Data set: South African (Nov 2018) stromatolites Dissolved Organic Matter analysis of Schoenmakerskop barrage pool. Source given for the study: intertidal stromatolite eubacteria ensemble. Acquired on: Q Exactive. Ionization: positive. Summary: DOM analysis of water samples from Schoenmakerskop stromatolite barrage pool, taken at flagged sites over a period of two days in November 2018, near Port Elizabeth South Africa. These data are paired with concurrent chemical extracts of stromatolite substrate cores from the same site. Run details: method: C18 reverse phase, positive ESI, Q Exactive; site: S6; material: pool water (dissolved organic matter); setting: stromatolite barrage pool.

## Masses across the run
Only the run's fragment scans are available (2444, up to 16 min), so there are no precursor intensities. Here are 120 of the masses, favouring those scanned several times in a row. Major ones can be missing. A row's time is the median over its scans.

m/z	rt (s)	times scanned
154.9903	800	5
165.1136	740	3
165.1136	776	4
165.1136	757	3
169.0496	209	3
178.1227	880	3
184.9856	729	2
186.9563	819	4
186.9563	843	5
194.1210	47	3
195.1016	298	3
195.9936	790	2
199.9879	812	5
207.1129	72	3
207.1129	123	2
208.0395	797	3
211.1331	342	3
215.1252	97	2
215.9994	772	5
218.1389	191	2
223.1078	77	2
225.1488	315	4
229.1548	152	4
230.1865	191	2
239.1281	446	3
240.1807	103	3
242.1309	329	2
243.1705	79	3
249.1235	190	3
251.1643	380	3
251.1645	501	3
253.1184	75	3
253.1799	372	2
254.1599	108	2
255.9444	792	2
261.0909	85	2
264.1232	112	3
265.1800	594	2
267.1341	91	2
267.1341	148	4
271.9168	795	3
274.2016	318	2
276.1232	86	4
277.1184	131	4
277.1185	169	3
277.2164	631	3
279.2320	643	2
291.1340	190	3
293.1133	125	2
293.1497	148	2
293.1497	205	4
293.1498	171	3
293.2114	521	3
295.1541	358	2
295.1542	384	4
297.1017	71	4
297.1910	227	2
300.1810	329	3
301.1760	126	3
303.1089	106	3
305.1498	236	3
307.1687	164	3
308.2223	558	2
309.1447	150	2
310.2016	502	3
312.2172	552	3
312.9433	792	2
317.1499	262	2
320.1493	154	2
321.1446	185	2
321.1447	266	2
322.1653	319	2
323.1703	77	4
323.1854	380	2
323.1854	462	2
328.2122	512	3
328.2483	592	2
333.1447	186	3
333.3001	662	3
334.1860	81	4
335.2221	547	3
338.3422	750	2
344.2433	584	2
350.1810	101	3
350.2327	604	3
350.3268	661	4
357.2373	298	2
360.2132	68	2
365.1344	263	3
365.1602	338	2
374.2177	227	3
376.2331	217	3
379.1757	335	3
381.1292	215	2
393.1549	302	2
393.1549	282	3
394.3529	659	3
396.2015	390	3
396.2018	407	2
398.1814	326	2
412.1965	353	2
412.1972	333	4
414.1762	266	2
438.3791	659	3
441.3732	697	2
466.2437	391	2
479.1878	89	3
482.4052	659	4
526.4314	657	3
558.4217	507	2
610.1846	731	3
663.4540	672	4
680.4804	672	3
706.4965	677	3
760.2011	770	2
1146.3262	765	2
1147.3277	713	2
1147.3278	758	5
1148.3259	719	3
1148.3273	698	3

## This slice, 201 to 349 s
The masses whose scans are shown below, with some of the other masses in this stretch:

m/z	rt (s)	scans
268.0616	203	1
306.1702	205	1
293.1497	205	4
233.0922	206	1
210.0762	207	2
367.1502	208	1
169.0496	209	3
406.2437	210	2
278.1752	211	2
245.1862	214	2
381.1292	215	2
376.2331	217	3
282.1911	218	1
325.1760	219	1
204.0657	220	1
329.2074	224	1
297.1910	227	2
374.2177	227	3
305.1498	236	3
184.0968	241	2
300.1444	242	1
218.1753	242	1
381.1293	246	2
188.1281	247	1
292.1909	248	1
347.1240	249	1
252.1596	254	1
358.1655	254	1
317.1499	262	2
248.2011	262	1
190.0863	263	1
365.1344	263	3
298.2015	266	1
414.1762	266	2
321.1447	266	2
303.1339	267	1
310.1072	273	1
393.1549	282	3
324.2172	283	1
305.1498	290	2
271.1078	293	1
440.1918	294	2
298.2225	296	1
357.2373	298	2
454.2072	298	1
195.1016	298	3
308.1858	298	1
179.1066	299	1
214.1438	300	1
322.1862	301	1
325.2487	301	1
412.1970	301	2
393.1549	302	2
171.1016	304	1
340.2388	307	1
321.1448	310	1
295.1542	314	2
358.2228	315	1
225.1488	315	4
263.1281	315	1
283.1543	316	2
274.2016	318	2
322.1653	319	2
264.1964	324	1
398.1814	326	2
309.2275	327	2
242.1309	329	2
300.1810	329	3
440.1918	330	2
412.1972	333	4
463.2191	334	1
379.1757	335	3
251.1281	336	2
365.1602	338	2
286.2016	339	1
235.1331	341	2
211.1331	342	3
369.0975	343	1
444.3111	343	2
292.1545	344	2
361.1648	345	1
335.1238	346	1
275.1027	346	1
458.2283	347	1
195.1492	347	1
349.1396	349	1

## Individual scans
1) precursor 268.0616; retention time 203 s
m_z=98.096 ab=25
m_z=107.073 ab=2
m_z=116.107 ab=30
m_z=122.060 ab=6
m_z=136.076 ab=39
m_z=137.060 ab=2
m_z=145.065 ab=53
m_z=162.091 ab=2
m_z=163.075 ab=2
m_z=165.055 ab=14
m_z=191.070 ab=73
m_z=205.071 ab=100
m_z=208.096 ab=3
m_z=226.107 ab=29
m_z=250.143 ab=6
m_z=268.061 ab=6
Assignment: Ion C10H13F3NO2S+; neutral C10H12F3NO2S, RDBE 4; structure open.
Assigned peaks: m/z 268.061 C10H13F3NO2S+ (precursor); m/z 205.071 C9H10F3NO+•; m/z 191.070 C9H13F2S+; m/z 165.055 C7H11F2S+; m/z 145.065 C10H9O+; m/z 136.076 C8H10NO+; m/z 122.060 C7H8NO+; m/z 98.096 C6H12N+

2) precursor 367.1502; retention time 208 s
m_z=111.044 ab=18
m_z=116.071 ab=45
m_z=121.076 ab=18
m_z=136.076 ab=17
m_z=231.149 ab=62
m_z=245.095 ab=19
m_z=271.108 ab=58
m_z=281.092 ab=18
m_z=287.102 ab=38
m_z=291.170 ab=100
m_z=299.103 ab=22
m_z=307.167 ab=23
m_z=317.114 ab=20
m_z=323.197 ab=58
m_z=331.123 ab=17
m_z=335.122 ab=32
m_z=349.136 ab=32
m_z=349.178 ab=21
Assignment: Likely formula C17H22N2O7 ([M+H]+, ion C17H23N2O7+).
Assigned peaks: m/z 299.103 C16H15N2O4+; m/z 287.102 C15H15N2O4+; m/z 281.092 C16H13N2O3+; m/z 271.108 C15H15N2O3+; m/z 231.149 C14H19N2O+; m/z 136.076 C8H10NO+; m/z 121.076 C7H9N2+; m/z 116.071 C5H10NO2+; m/z 111.044 C6H7O2+

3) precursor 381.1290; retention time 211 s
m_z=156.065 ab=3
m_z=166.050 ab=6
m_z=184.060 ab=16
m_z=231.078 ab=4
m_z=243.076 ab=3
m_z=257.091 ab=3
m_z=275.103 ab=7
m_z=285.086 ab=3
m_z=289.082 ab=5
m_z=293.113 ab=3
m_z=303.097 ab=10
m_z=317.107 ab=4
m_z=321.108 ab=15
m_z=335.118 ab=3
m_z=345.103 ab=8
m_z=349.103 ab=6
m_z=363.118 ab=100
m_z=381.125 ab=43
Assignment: Likely formula C17H20N2O8 ([M+H]+, ion C17H21N2O8+).
Assigned peaks: m/z 363.118 C17H19N2O7+; m/z 349.103 C16H17N2O7+; m/z 321.108 C15H17N2O6+; m/z 303.097 C15H15N2O5+; m/z 289.082 C14H13N2O5+; m/z 275.103 C14H15N2O4+; m/z 184.060 C8H10NO4+; m/z 166.050 C8H8NO3+

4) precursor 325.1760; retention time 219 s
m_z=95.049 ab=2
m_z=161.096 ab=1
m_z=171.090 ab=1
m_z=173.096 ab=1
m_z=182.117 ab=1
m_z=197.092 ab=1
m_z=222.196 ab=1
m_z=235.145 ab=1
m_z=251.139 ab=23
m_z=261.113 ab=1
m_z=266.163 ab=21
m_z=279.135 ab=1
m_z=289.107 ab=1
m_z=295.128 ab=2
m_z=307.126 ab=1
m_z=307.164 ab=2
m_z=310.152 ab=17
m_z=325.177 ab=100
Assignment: Tentative composition C16H25N2O5+.
Assigned peaks: m/z 325.177 C16H25N2O5+ (precursor); m/z 310.152 C15H22N2O5+•; m/z 295.128 C14H19N2O5+; m/z 266.163 C14H22N2O3+•; m/z 251.139 C13H19N2O3+; m/z 197.092 C9H13N2O3+; m/z 173.096 C12H13O+; m/z 95.049 C6H7O+

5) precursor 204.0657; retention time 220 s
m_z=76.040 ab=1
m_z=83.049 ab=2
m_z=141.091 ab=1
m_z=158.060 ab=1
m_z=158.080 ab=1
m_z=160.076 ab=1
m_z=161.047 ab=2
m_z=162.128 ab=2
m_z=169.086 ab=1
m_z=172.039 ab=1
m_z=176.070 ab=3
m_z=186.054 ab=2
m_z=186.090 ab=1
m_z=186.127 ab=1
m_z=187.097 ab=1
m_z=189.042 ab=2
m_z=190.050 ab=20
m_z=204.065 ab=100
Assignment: Likely formula C11H9NO3 ([M+H]+, ion C11H10NO3+).
Assigned peaks: m/z 204.065 C11H10NO3+ (precursor); m/z 190.050 C10H8NO3+; m/z 189.042 C10H7NO3+•; m/z 186.054 C11H8NO2+; m/z 176.070 C10H10NO2+; m/z 161.047 C9H7NO2+•; m/z 158.060 C10H8NO+; m/z 83.049 C5H7O+

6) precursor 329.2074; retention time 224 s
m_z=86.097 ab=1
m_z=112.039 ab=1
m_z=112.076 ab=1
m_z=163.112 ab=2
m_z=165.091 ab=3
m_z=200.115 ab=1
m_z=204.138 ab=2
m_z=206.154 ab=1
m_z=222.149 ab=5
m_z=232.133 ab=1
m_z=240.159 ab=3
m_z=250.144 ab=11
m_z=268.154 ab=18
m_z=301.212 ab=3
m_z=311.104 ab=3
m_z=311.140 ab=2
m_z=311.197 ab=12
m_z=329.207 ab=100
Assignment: Tentative composition C16H29N2O5+.
Assigned peaks: m/z 329.207 C16H29N2O5+ (precursor); m/z 311.197 C16H27N2O4+; m/z 301.212 C15H29N2O4+; m/z 268.154 C14H22NO4+; m/z 250.144 C14H20NO3+; m/z 240.159 C13H22NO3+; m/z 232.133 C14H18NO2+; m/z 222.149 C13H20NO2+; m/z 206.154 C13H20NO+; m/z 204.138 C13H18NO+; m/z 165.091 C10H13O2+; m/z 163.112 C11H15O+; m/z 112.076 C6H10NO+; m/z 112.039 C5H6NO2+; m/z 86.097 C5H12N+

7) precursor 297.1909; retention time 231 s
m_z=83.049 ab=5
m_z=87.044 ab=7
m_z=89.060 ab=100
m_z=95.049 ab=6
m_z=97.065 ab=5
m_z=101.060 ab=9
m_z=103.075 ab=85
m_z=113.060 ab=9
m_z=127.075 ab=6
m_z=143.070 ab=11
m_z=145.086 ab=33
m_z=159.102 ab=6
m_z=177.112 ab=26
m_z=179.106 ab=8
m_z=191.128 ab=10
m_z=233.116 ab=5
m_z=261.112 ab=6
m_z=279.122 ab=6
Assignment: Likely formula C13H28O7 ([M+H]+, ion C13H29O7+).
Assigned peaks: m/z 191.128 C9H19O4+; m/z 179.106 C11H15O2+; m/z 177.112 C8H17O4+; m/z 159.102 C8H15O3+; m/z 145.086 C7H13O3+; m/z 143.070 C7H11O3+; m/z 127.075 C7H11O2+; m/z 113.060 C6H9O2+; m/z 103.075 C5H11O2+; m/z 101.060 C5H9O2+; m/z 97.065 C6H9O+; m/z 95.049 C6H7O+; m/z 89.060 C4H9O2+; m/z 87.044 C4H7O2+; m/z 83.049 C5H7O+

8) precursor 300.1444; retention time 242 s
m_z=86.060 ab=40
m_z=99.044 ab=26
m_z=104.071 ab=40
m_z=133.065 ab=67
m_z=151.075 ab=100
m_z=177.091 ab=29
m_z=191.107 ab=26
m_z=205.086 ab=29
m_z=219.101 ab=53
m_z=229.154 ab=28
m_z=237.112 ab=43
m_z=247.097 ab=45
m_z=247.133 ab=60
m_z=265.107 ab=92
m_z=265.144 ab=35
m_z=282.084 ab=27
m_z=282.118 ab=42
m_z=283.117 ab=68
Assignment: The ion is C14H22NO6+.
Assigned peaks: m/z 283.117 C14H19O6+; m/z 265.107 C14H17O5+; m/z 247.097 C14H15O4+; m/z 237.112 C13H17O4+; m/z 219.101 C13H15O3+; m/z 205.086 C12H13O3+; m/z 191.107 C12H15O2+; m/z 177.091 C11H13O2+; m/z 151.075 C9H11O2+; m/z 133.065 C9H9O+; m/z 104.071 C4H10NO2+; m/z 99.044 C5H7O2+; m/z 86.060 C4H8NO+

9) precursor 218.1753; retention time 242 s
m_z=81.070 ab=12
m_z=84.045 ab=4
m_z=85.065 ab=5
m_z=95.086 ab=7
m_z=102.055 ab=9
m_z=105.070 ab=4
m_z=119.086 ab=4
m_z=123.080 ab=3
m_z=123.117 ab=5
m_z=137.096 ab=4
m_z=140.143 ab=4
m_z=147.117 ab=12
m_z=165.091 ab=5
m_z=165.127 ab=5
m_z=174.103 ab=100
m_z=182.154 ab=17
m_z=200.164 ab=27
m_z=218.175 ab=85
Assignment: Likely formula C11H23NO3 ([M+H]+, ion C11H24NO3+).

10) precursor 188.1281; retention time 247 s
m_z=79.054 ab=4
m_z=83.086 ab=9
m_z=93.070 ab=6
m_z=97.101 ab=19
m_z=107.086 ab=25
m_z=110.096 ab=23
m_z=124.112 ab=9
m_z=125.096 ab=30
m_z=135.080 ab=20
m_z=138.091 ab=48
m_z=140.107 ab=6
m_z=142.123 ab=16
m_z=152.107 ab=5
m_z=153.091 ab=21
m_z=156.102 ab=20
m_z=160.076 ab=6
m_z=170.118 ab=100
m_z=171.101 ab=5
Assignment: The ion is C9H18NO3+.
Assigned peaks: m/z 171.101 C9H15O3+; m/z 170.118 C9H16NO2+; m/z 156.102 C8H14NO2+; m/z 153.091 C9H13O2+; m/z 152.107 C9H14NO+; m/z 142.123 C8H16NO+; m/z 140.107 C8H14NO+; m/z 138.091 C8H12NO+; m/z 125.096 C8H13O+; m/z 124.112 C8H14N+; m/z 110.096 C7H12N+; m/z 107.086 C8H11+; m/z 97.101 C7H13+; m/z 93.070 C7H9+; m/z 83.086 C6H11+; m/z 79.054 C6H7+
Chance of each structure for C9H17NO3 [M+H]+: 9-amino-9-oxononanoic acid, NC(=O)CCCCCCCC(=O)O (0.32); other (0.68)

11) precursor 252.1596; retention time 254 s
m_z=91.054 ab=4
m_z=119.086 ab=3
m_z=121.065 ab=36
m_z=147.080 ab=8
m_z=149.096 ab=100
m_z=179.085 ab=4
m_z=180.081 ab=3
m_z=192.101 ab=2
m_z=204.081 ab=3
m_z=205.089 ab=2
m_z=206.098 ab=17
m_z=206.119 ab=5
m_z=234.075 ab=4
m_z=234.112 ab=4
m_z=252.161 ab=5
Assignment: The ion is C14H22NO3+.
Assigned peaks: m/z 252.161 C14H22NO3+ (precursor); m/z 149.096 C10H13O+; m/z 147.080 C10H11O+; m/z 121.065 C8H9O+; m/z 91.054 C7H7+

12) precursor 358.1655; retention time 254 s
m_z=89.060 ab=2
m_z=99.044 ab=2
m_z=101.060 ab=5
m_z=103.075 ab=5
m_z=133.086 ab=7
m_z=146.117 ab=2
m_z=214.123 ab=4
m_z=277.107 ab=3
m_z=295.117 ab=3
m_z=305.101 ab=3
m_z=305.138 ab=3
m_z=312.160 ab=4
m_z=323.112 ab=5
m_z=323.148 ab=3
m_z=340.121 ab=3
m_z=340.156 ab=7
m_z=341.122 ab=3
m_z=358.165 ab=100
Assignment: The ion is C20H24NO5+.
Assigned peaks: m/z 358.165 C20H24NO5+ (precursor); m/z 312.160 C19H22NO3+; m/z 305.138 C17H21O5+; m/z 277.107 C15H17O5+; m/z 214.123 C14H16NO+; m/z 146.117 C7H16NO2+; m/z 103.075 C5H11O2+; m/z 101.060 C5H9O2+; m/z 99.044 C5H7O2+

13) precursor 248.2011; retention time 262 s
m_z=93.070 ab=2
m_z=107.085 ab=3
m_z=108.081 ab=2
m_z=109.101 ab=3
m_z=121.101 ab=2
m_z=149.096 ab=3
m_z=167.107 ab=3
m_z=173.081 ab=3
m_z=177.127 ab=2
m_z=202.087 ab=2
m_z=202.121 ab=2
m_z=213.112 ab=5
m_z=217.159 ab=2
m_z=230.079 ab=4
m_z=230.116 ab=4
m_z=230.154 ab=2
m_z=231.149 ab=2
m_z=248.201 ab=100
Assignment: Tentative composition C16H26NO+.

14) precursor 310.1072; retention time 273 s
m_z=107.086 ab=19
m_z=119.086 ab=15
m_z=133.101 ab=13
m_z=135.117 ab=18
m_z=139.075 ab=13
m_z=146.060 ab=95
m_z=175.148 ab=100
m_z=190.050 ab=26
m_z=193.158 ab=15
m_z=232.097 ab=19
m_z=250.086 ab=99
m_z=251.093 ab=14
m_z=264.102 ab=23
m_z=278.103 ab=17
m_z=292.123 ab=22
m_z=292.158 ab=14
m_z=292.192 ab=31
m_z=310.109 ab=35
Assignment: The ion is C18H16NO4+.
Assigned peaks: m/z 310.109 C18H16NO4+ (precursor); m/z 264.102 C17H14NO2+; m/z 251.093 C16H13NO2+•; m/z 250.086 C16H12NO2+; m/z 190.050 C10H8NO3+; m/z 146.060 C9H8NO+; m/z 139.075 C8H11O2+; m/z 119.086 C9H11+; m/z 107.086 C8H11+

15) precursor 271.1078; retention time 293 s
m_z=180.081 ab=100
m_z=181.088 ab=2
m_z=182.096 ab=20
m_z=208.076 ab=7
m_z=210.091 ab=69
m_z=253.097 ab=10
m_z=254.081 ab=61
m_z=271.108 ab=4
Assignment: 10,11-Dihydro-10,11-dihydroxycarbamazepine, C15H14N2O3, [M+H]+, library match (level 2). SMILES NC(=O)N1c2ccccc2C(O)C(O)c2ccccc21.
Assigned peaks: m/z 271.108 C15H15N2O3+ (precursor); m/z 254.081 C15H12NO3+; m/z 253.097 C15H13N2O2+; m/z 210.091 C14H12NO+; m/z 208.076 C14H10NO+; m/z 182.096 C13H12N+; m/z 180.081 C13H10N+

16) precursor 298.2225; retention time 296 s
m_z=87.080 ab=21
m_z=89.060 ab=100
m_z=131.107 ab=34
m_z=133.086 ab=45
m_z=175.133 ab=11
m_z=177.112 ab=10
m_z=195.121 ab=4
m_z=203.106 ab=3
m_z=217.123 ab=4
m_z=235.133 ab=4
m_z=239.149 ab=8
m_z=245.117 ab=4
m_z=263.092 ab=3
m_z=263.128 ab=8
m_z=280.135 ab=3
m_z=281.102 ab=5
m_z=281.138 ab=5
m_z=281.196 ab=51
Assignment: Likely formula C13H28O6 ([M+NH4]+, ion C13H32NO6+).
Assigned peaks: m/z 281.196 C13H29O6+; m/z 239.149 C10H23O6+; m/z 131.107 C7H15O2+; m/z 89.060 C4H9O2+; m/z 87.080 C5H11O+
Chance of each structure for C13H28O6 [M+NH4]+: 2-[2-[2-[2-(2-propoxyethoxy)ethoxy]ethoxy]ethoxy]ethanol, CCCOCCOCCOCCOCCOCCO (0.46); other (0.54)

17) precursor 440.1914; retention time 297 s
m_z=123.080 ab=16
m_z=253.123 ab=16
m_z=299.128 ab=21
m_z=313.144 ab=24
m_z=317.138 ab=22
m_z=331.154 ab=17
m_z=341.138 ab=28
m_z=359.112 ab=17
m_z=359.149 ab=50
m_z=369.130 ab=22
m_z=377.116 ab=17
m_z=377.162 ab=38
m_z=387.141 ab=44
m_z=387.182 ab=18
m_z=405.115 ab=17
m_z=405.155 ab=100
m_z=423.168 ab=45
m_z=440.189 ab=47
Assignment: Likely formula C21H26O9 ([M+NH4]+, ion C21H30NO9+).
Assigned peaks: m/z 440.189 C21H30NO9+ (precursor); m/z 405.155 C21H25O8+; m/z 359.149 C20H23O6+; m/z 359.112 C19H19O7+; m/z 341.138 C20H21O5+; m/z 331.154 C19H23O5+; m/z 317.138 C18H21O5+; m/z 313.144 C19H21O4+; m/z 299.128 C18H19O4+

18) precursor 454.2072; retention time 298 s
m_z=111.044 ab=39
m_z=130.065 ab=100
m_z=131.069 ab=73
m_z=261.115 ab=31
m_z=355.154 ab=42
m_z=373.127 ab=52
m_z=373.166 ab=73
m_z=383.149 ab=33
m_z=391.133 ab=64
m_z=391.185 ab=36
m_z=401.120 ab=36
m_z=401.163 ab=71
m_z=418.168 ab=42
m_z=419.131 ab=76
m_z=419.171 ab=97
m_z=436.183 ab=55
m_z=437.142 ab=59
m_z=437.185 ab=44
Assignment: The ion is C22H32NO9+.
Assigned peaks: m/z 419.171 C22H27O8+; m/z 391.185 C17H29NO9+•; m/z 383.149 C22H23O6+; m/z 373.166 C21H25O6+; m/z 355.154 C21H23O5+; m/z 111.044 C6H7O2+

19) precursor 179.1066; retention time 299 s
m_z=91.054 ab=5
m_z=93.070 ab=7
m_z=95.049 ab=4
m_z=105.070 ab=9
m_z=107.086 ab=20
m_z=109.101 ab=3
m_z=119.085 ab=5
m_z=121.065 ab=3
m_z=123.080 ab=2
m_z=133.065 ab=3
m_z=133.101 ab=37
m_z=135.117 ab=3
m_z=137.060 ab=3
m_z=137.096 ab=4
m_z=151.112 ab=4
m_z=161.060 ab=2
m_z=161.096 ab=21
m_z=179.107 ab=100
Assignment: The ion is C11H15O2+. Possibly formed in the source.
Assigned peaks: m/z 179.107 C11H15O2+ (precursor); m/z 161.096 C11H13O+; m/z 151.112 C10H15O+; m/z 137.096 C9H13O+; m/z 137.060 C8H9O2+; m/z 135.117 C10H15+; m/z 133.065 C9H9O+; m/z 121.065 C8H9O+; m/z 119.085 C9H11+; m/z 109.101 C8H13+; m/z 107.086 C8H11+; m/z 105.070 C8H9+; m/z 95.049 C6H7O+; m/z 93.070 C7H9+; m/z 91.054 C7H7+

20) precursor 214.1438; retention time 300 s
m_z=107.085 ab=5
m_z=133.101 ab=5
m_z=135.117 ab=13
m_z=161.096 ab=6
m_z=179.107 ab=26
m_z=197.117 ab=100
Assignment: [M+NH4]+ of C11H16O3, probably Loliolide, CC1(C)CC(O)CC2(C)OC(=O)C=C12.
Assigned peaks: m/z 197.117 C11H17O3+; m/z 179.107 C11H15O2+; m/z 161.096 C11H13O+; m/z 135.117 C10H15+; m/z 107.085 C8H11+
Chance of each structure for C11H16O3 [M+NH4]+: Loliolide, CC1(C)CC(O)CC2(C)OC(=O)C=C12 (0.77); 8-hydroxy-5,5-dimethyl-4-oxatricyclo[5.2.1.02,6]decan-3-one, CC1(C)OC(=O)C2C3CC(O)C(C3)C21 (0.07); other (0.16)

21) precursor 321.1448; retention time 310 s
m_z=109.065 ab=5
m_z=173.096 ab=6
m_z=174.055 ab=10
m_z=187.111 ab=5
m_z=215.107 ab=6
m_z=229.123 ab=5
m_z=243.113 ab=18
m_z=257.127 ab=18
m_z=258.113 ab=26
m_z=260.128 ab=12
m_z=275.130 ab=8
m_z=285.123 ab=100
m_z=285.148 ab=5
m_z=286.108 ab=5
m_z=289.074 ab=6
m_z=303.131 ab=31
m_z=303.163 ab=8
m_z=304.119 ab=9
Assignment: The ion is C16H21N2O5+. This scan alone may not settle the call.
Assigned peaks: m/z 286.108 C16H16NO4+; m/z 285.123 C16H17N2O3+; m/z 260.128 C15H18NO3+; m/z 258.113 C15H16NO3+; m/z 243.113 C14H15N2O2+; m/z 215.107 C14H15O2+; m/z 187.111 C13H15O+; m/z 174.055 C10H8NO2+; m/z 173.096 C12H13O+; m/z 109.065 C7H9O+

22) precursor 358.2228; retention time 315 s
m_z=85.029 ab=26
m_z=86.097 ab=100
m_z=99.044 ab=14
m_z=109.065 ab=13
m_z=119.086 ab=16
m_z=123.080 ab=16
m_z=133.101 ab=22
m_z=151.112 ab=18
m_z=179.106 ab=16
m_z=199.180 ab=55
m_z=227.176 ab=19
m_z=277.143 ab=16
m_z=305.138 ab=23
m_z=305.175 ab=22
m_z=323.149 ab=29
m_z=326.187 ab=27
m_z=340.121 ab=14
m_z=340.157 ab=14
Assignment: Tentative composition C18H32NO6+. This scan alone may not settle the call.
Assigned peaks: m/z 305.175 C18H25O4+; m/z 277.143 C16H21O4+; m/z 179.106 C11H15O2+; m/z 151.112 C10H15O+; m/z 119.086 C9H11+; m/z 109.065 C7H9O+; m/z 99.044 C5H7O2+; m/z 85.029 C4H5O2+

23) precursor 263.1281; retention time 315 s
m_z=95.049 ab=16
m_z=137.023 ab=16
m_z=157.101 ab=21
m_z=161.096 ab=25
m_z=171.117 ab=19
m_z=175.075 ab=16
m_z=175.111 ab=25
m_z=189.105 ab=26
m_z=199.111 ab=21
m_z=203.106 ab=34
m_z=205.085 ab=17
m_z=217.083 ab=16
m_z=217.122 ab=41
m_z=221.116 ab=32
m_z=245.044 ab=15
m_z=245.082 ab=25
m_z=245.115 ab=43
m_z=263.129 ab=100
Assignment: The ion is C15H19O4+.
Assigned peaks: m/z 263.129 C15H19O4+ (precursor); m/z 221.116 C13H17O3+; m/z 217.122 C14H17O2+; m/z 203.106 C13H15O2+; m/z 199.111 C14H15O+; m/z 175.111 C12H15O+; m/z 175.075 C11H11O2+; m/z 171.117 C13H15+; m/z 161.096 C11H13O+; m/z 157.101 C12H13+; m/z 137.023 C7H5O3+; m/z 95.049 C6H7O+
Chance of each structure: Helenalin, C=C1C(=O)OC2CC(C)C3C=CC(=O)C3(C)C(O)C12 as [M+H]+ (0.24); Artemisitene, C=C1C(=O)OC2OC3(C)CCC4C(C)CCC1C24OO3 as [M+H-H2O]+ (0.03); other (0.73)

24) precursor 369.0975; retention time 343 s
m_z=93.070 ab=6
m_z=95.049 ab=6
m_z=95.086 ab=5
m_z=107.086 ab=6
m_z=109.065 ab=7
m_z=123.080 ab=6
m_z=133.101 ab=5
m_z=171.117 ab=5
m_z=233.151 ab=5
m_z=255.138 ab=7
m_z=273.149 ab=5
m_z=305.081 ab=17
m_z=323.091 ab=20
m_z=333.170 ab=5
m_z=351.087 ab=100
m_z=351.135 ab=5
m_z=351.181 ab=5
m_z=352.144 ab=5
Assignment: Likely formula C20H16O7 ([M+H]+, ion C20H17O7+). This scan alone may not settle the call.
Assigned peaks: m/z 351.087 C20H15O6+; m/z 323.091 C19H15O5+; m/z 305.081 C19H13O4+; m/z 109.065 C7H9O+; m/z 107.086 C8H11+; m/z 95.049 C6H7O+; m/z 93.070 C7H9+

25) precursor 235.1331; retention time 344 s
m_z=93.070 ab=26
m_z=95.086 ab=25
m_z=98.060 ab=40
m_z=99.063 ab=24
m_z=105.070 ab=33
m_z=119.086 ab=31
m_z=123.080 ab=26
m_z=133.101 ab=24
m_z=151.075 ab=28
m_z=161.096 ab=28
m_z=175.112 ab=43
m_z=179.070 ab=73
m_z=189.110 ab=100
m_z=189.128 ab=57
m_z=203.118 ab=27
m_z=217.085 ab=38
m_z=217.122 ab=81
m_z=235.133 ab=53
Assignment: Likely formula C14H18O3 ([M+H]+, ion C14H19O3+).
Assigned peaks: m/z 235.133 C14H19O3+ (precursor); m/z 217.122 C14H17O2+; m/z 189.128 C13H17O+; m/z 179.070 C10H11O3+; m/z 175.112 C12H15O+; m/z 161.096 C11H13O+; m/z 151.075 C9H11O2+; m/z 119.086 C9H11+; m/z 105.070 C8H9+; m/z 95.086 C7H11+; m/z 93.070 C7H9+

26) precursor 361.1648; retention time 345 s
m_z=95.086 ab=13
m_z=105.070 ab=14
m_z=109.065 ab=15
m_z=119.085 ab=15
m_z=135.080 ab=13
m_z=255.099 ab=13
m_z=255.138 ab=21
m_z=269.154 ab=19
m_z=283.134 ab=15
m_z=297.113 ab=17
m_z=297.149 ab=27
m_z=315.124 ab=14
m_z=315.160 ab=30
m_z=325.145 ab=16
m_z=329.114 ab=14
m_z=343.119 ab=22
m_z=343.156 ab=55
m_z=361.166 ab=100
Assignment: Likely formula C20H24O6 ([M+H]+, ion C20H25O6+).
Assigned peaks: m/z 361.166 C20H25O6+ (precursor); m/z 297.149 C19H21O3+; m/z 297.113 C18H17O4+; m/z 283.134 C18H19O3+; m/z 269.154 C18H21O2+; m/z 255.138 C17H19O2+; m/z 119.085 C9H11+; m/z 109.065 C7H9O+; m/z 105.070 C8H9+; m/z 95.086 C7H11+

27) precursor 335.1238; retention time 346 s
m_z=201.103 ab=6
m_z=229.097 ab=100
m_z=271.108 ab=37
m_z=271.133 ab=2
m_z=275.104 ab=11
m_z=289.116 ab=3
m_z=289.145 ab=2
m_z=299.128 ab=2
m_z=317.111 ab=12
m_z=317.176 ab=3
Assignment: Tentative composition C16H19N2O6+.
Assigned peaks: m/z 271.108 C15H15N2O3+; m/z 229.097 C13H13N2O2+; m/z 201.103 C12H13N2O+

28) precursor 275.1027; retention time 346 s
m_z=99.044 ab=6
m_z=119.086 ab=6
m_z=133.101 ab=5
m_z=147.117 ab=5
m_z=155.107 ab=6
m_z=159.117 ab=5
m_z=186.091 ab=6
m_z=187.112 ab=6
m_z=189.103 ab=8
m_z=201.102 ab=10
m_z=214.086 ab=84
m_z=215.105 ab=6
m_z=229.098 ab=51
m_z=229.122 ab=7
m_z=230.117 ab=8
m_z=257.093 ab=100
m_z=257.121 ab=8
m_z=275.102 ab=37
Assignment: Likely formula C14H14N2O4 ([M+H]+, ion C14H15N2O4+).
Assigned peaks: m/z 275.102 C14H15N2O4+ (precursor); m/z 257.093 C14H13N2O3+; m/z 214.086 C13H12NO2+; m/z 201.102 C12H13N2O+; m/z 189.103 C11H13N2O+; m/z 187.112 C13H15O+; m/z 186.091 C12H12NO+; m/z 159.117 C12H15+; m/z 147.117 C11H15+; m/z 119.086 C9H11+; m/z 99.044 C5H7O2+

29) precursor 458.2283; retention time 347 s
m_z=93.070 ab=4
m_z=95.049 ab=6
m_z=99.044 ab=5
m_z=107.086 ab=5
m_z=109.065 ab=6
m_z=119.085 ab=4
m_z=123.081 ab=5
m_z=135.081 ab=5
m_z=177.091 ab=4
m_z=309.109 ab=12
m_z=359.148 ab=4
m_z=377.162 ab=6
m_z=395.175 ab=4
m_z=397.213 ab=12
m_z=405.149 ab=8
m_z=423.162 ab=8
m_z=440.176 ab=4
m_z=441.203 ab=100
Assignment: Tentative composition C24H32N3O6+.
Assigned peaks: m/z 441.203 C24H29N2O6+; m/z 397.213 C23H29N2O4+; m/z 359.148 C20H23O6+; m/z 309.109 C14H17N2O6+; m/z 177.091 C11H13O2+; m/z 119.085 C9H11+; m/z 109.065 C7H9O+; m/z 107.086 C8H11+; m/z 99.044 C5H7O2+; m/z 95.049 C6H7O+; m/z 93.070 C7H9+

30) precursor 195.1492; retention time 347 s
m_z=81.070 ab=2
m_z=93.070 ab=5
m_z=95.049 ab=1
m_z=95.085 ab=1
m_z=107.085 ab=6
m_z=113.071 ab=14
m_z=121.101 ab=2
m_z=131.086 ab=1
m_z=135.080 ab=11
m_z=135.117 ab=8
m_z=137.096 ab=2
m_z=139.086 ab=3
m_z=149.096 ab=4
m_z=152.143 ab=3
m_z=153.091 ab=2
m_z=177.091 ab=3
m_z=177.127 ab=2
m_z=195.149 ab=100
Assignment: Tentative composition C11H19N2O+.
Assigned peaks: m/z 195.149 C11H19N2O+ (precursor); m/z 152.143 C10H18N+; m/z 149.096 C10H13O+; m/z 139.086 C7H11N2O+; m/z 137.096 C9H13O+; m/z 135.117 C10H15+; m/z 131.086 C10H11+; m/z 113.071 C5H9N2O+; m/z 107.085 C8H11+; m/z 95.085 C7H11+; m/z 95.049 C6H7O+; m/z 93.070 C7H9+; m/z 81.070 C6H9+

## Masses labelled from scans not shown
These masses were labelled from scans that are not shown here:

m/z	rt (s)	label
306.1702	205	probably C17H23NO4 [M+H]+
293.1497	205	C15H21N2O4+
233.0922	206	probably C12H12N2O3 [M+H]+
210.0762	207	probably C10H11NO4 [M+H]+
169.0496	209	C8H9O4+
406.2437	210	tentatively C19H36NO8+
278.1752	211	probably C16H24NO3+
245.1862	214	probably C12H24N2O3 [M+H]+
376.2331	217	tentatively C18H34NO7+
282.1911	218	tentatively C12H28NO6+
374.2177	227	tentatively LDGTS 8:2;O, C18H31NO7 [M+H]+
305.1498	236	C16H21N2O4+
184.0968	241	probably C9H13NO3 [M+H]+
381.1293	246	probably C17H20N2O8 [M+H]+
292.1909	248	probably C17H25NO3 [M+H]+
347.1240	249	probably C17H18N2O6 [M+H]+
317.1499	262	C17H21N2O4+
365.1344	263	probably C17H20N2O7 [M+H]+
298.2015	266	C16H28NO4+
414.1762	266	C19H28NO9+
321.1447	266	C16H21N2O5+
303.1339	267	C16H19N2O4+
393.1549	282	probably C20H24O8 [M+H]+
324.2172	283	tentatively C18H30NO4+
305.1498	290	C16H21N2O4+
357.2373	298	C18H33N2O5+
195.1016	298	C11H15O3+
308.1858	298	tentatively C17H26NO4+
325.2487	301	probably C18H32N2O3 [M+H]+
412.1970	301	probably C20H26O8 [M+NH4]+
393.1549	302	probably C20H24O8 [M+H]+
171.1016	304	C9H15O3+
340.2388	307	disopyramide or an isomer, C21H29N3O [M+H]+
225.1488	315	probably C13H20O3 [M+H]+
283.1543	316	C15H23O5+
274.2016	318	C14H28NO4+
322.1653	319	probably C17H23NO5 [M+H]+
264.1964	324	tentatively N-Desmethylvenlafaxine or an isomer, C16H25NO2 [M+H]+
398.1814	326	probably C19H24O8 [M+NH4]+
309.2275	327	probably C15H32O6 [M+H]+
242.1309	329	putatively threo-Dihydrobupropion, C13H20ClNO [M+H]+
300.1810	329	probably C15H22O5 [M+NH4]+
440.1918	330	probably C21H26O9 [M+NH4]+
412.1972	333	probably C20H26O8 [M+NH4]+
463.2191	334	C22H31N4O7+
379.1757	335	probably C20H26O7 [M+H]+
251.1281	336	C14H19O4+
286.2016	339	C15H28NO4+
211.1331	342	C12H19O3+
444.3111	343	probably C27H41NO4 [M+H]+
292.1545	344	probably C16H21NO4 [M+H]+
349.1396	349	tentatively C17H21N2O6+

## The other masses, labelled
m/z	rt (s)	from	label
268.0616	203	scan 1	C10H13F3NO2S+
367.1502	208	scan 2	probably C17H22N2O7 [M+H]+
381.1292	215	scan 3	probably C17H20N2O8 [M+H]+
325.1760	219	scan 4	tentatively C16H25N2O5+
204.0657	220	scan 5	probably C11H9NO3 [M+H]+
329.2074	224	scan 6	tentatively C16H29N2O5+
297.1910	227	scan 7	probably C13H28O7 [M+H]+
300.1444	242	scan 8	C14H22NO6+
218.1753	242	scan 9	probably C11H23NO3 [M+H]+
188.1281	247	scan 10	C9H18NO3+
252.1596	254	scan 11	C14H22NO3+
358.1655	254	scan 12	C20H24NO5+
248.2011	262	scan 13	tentatively C16H26NO+
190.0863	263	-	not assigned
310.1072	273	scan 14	C18H16NO4+
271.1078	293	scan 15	putatively 10,11-Dihydro-10,11-dihydroxycarbamazepine, C15H14N2O3 [M+H]+
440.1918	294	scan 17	probably C21H26O9 [M+NH4]+
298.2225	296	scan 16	probably C13H28O6 [M+NH4]+, in a PEG-type series, so probably a contaminant
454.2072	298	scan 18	C22H32NO9+
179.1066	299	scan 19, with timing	probably [M+H-H2O]+ of the molecule that gives 214.1438 (likely Loliolide)
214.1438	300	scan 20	likely Loliolide, C11H16O3 [M+NH4]+
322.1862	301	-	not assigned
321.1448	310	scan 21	probably C16H21N2O5+
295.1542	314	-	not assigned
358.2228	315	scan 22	tentatively C18H32NO6+
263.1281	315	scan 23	C15H19O4+
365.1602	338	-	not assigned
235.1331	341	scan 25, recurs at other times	probably C14H18O3 [M+H]+ (perhaps background, or a peak's tail)
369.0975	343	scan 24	probably C20H16O7 [M+H]+
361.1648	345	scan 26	probably C20H24O6 [M+H]+
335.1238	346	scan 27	tentatively C16H19N2O6+
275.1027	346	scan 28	probably C14H14N2O4 [M+H]+
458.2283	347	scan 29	tentatively C24H32N3O6+
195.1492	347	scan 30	tentatively C11H19N2O+

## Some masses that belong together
- At 300 s, 2 masses probably come from one molecule, likely Loliolide (C11H16O3): 214.1438 [M+NH4]+ and 179.1066 [M+H-H2O]+.